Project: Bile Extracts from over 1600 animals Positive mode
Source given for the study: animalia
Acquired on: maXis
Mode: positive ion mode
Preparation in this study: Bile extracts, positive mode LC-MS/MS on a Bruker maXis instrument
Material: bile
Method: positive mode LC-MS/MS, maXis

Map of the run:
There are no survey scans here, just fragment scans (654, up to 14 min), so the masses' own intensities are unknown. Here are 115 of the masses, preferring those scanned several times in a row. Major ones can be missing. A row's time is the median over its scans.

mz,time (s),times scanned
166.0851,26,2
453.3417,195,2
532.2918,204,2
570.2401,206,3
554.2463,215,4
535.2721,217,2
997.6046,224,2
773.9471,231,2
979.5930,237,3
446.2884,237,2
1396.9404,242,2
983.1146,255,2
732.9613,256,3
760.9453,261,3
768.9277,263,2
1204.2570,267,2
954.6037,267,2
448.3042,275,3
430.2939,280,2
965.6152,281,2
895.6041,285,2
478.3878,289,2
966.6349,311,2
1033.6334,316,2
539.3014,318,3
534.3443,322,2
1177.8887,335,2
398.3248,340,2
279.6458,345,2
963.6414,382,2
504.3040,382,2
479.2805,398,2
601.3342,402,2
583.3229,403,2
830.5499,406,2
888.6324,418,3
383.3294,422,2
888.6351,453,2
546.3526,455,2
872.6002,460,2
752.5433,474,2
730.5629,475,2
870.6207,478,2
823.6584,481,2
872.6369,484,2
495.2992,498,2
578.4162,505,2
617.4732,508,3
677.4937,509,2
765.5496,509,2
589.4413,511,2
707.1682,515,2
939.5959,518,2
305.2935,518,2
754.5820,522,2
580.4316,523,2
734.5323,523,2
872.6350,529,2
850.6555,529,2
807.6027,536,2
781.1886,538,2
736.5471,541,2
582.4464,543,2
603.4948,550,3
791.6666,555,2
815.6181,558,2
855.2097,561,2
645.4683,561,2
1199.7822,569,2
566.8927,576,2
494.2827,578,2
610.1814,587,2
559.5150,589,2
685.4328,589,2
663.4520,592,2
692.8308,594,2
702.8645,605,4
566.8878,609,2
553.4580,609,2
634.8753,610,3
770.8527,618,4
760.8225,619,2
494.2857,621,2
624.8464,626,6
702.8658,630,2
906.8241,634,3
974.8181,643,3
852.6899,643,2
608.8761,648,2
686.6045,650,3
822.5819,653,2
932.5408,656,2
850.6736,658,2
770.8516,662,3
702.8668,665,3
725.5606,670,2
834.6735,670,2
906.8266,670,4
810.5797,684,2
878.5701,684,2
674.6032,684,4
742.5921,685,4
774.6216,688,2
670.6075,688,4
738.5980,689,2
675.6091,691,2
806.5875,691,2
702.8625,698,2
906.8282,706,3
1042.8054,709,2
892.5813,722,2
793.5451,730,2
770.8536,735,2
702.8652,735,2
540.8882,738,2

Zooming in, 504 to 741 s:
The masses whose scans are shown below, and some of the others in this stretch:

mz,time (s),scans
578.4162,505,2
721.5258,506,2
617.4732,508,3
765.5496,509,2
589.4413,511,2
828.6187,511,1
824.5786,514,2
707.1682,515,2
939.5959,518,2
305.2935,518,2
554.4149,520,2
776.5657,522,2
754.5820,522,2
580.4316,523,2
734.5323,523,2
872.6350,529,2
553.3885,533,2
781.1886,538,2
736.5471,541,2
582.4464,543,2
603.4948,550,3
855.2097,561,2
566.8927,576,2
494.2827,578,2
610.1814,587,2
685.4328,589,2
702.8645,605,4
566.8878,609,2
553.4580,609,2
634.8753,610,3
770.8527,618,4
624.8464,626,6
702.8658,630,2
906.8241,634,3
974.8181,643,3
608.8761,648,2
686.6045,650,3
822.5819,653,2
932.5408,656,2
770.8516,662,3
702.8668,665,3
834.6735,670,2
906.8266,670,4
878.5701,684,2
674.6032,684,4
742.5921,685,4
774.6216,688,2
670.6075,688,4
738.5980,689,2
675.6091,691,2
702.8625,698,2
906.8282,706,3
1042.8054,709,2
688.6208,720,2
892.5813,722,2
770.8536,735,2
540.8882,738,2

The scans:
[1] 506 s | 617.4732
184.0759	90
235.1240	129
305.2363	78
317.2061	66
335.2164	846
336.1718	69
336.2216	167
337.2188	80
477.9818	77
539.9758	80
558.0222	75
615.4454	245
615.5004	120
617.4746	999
Best ion formula, uncertain: C36H66NaO6+. (p = 0.80).
Fragment ions:
m/z 317.2061 C18H30NaO3+
m/z 335.2164 C18H32NaO4+
m/z 617.4746 C36H66NaO6+ (precursor)

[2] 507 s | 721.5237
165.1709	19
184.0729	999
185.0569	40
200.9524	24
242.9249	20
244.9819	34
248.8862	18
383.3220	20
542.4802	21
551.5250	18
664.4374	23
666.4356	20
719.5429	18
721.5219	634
A weak lead: SM 36:6;O2, C41H73N2O6P, [M+H]+. (p = 0.66).
Fragment ions:
m/z 184.0729 C5H15NO4P+
m/z 185.0569 C5H14O5P+
m/z 721.5219 C41H74N2O6P+ (precursor)

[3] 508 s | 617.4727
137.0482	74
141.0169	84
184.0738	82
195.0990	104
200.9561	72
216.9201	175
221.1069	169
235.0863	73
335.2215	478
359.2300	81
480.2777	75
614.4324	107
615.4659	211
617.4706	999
Best ion formula, uncertain: C36H66NaO6+.

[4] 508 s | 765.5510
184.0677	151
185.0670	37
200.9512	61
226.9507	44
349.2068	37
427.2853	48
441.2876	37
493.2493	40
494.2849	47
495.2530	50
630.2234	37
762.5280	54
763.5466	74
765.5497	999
Best ion formula, uncertain: C43H78N2O7P+.

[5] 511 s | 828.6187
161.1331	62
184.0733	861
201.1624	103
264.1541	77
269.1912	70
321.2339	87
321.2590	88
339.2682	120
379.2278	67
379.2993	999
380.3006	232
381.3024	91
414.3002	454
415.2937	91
Best ion formula, uncertain: C48H88NNaO6P+. Another ion of the same compound would help confirm this. (p = 0.59).
Fragment ions:
m/z 184.0733 C5H15NO4P+
m/z 201.1624 C15H21+
m/z 379.2993 C27H39O+

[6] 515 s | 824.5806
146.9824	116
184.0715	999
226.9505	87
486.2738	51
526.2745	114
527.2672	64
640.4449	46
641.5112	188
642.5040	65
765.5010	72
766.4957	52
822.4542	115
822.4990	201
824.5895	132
Probably PC 38:5;O, C46H82NO9P, as [M+H]+. A better scan would help confirm this. (p = 0.71).
Fragment ions:
m/z 146.9824 C4H4O4P+
m/z 184.0715 C5H15NO4P+
m/z 765.5010 C43H74O9P+
m/z 766.4957 C42H73NO9P+

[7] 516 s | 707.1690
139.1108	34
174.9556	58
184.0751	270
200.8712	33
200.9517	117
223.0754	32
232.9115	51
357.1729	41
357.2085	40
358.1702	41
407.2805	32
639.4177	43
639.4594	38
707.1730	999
Likely siloxane background ion. A better scan would help confirm this. (p = 0.93)

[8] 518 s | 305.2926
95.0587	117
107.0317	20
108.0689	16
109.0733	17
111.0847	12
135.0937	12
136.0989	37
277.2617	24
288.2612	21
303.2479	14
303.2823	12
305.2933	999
Best ion formula, uncertain: C20H37N2+. A better scan would help confirm this.

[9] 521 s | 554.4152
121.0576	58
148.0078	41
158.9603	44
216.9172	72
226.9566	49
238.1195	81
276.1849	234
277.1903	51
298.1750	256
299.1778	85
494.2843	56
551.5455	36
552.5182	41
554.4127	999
Composition C33H57NNaO4+; not identified further. A better scan would help confirm this.

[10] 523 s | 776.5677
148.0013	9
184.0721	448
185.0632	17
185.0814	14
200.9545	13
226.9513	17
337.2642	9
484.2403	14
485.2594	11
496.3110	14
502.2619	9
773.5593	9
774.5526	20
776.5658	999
Best ion formula, uncertain: C44H79N3O6P+. Another ion of the same compound would help confirm this. (p = 0.54).
Fragment ions:
m/z 184.0721 C5H15NO4P+
m/z 776.5658 C44H79N3O6P+ (precursor)

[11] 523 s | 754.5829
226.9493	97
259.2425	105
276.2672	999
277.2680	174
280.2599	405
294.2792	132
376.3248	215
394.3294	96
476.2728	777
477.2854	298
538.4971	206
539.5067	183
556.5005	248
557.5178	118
Composition C43H80NO9+; not identified further. A better scan would help confirm this.

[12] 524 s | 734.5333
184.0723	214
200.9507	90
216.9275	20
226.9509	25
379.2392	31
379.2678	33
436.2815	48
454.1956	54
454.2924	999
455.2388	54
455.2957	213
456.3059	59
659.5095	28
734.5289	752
Tentatively CCCCCC=CCC=CCCCCCCCC(=O)OC1CCC2(C)C(CCC3C2CC(O)C2(C)C(C(C)CCC(=O)NCC(=O)O)CCC32)C1 or a related isomer (C44H73NO6, [M+Na]+). (p = 0.56). Class: Steroids and steroid derivatives. A better scan would help confirm this.
Fragment ions:
m/z 456.3059 C26H43NNaO4+
m/z 734.5289 C44H73NNaO6+ (precursor)

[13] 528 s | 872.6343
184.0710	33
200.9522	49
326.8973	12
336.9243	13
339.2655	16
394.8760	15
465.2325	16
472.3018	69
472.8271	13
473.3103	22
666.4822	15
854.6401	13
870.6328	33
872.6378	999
Best ion formula, uncertain: C48H91NO10P+.

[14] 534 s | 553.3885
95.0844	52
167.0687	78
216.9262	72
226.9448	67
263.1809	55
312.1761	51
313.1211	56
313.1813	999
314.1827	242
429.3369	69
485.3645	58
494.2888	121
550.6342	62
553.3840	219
Best ion formula, uncertain: C30H58NaO5S+. (p = 0.67).
Fragment ions:
m/z 95.0844 C7H11+
m/z 167.0687 C9H11O3+
m/z 263.1809 C17H27S+
m/z 313.1813 C17H29O3S+
m/z 429.3369 C25H49O3S+
m/z 485.3645 C28H53O4S+
m/z 553.3840 C30H58NaO5S+ (precursor)
Chance of each structure for C30H58O5S [M+Na]+:
34% Didodecyl 3,3'-sulphinylbispropionate, CCCCCCCCCCCCOC(=O)CC[S+]([O-])CCC(=O)OCCCCCCCCCCCC
66% not listed

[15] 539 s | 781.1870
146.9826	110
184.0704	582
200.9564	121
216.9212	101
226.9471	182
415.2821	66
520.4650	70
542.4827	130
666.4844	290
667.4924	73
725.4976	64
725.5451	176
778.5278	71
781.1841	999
Likely siloxane background ion. A better scan would help confirm this. (p = 0.93)

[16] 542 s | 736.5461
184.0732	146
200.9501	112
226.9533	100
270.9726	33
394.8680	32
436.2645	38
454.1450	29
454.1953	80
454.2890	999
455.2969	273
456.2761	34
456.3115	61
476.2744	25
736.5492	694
C44H75NNaO6+; most likely C44H75NO6 as [M+Na]+. No structure assigned. (p = 0.77).
Fragment ions:
m/z 454.2890 C26H41NNaO4+
m/z 455.2969 C26H42NNaO4+•
m/z 736.5492 C44H75NNaO6+ (precursor)
Chance of each structure for C44H75NO6 [M+Na]+:
14% CCCCCCCCC=CCCCCCCCC(=O)OC1CCC2(C)C(CCC3C2CC(O)C2(C)C(C(C)CCC(=O)NCC(=O)O)CCC32)C1 (in silico)
4% CCCCCCCCC=CCCCCCCCC(=O)OC1CC2CC(O)CCC2(C)C2CCC3(C)C(C(C)CCC(=O)NCC(=O)O)CCC3C12 (in silico)
3% CCCCCCCCC=CCCCCCCCC(=O)OC1CC2C(CCC3CC(O)CCC32C)C2CCC(C(C)CCC(=O)NCC(=O)O)C12C (in silico)
79% not listed

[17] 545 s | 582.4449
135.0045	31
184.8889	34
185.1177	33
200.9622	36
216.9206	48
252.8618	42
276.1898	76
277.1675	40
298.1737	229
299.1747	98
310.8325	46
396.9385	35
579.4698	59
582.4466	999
Best ion formula, uncertain: C35H61NNaO4+. A better scan would help confirm this.

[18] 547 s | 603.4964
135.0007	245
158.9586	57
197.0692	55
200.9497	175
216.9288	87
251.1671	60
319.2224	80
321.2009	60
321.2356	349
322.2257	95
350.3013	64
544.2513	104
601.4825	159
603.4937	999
Best ion formula, uncertain: C36H68NaO5+. A better scan would help confirm this.

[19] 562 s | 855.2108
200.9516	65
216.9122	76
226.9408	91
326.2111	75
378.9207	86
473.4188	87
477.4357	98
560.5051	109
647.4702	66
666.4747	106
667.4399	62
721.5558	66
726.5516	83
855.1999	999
Best ion formula, uncertain: C42H40NaO18+. A better scan would help confirm this.

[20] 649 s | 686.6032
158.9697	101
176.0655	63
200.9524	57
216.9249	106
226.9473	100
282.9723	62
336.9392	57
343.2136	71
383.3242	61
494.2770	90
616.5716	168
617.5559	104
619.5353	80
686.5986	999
Likely inorganic or metal-containing ion. (p = 0.65)

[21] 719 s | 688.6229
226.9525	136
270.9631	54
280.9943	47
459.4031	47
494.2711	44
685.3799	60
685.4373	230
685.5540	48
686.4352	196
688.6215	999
Best ion formula, uncertain: C42H83NNaO4+. Another ion of the same compound would help confirm this.

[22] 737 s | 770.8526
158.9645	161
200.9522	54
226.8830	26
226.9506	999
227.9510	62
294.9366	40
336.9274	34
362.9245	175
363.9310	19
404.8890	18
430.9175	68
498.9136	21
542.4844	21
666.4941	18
Likely salt cluster ion. A better scan would help confirm this. (p = 0.80)

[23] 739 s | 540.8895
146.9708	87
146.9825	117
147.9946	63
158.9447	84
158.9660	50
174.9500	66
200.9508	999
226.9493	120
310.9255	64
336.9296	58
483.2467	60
Likely inorganic or metal-containing ion. (p = 0.80)

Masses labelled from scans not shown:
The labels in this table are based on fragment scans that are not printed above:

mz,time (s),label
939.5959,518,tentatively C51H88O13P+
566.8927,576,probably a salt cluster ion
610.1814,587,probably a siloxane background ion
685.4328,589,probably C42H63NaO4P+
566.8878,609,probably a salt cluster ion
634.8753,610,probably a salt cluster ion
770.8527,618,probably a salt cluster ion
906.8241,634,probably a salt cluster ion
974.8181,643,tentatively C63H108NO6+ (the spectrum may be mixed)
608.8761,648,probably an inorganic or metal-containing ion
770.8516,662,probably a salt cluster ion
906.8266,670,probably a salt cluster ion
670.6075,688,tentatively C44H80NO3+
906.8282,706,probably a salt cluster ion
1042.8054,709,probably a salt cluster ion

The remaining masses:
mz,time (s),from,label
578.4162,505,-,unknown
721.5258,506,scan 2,"tentatively SM 36:6;O2, C41H73N2O6P [M+H]+"
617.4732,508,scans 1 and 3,tentatively C36H66NaO6+
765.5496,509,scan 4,tentatively C43H78N2O7P+
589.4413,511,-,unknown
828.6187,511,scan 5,tentatively C48H88NNaO6P+
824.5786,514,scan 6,"likely PC 38:5;O, C46H82NO9P [M+H]+"
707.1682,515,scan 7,probably a siloxane background ion
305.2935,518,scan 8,tentatively C20H37N2+
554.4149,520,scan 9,probably C33H57NNaO4+
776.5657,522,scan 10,tentatively C44H79N3O6P+
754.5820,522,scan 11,probably C43H80NO9+
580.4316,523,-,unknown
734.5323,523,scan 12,"tentatively CCCCCC=CCC=CCCCCCCCC(=O)OC1CCC2(C)C(CCC3C2CC(O)C2(C)C(C(C)CCC(=O)NCC(=O)O)CCC32)C1 or an isomer, C44H73NO6 [M+Na]+"
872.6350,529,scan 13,tentatively C48H91NO10P+
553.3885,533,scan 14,tentatively C30H58NaO5S+
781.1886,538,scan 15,probably a siloxane background ion
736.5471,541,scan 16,probably C44H75NO6 [M+Na]+
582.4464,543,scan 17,tentatively C35H61NNaO4+
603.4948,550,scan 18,tentatively C36H68NaO5+
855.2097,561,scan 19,tentatively C42H40NaO18+
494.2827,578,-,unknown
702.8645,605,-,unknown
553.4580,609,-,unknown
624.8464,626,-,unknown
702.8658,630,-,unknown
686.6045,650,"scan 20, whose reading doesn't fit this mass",unknown
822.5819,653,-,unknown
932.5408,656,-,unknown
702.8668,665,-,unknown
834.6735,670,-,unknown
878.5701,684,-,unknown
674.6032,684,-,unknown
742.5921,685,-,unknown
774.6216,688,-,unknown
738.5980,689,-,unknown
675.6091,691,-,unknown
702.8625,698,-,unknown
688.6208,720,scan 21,tentatively C42H83NNaO4+
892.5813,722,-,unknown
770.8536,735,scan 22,probably a salt cluster ion
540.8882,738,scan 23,probably an inorganic or metal-containing ion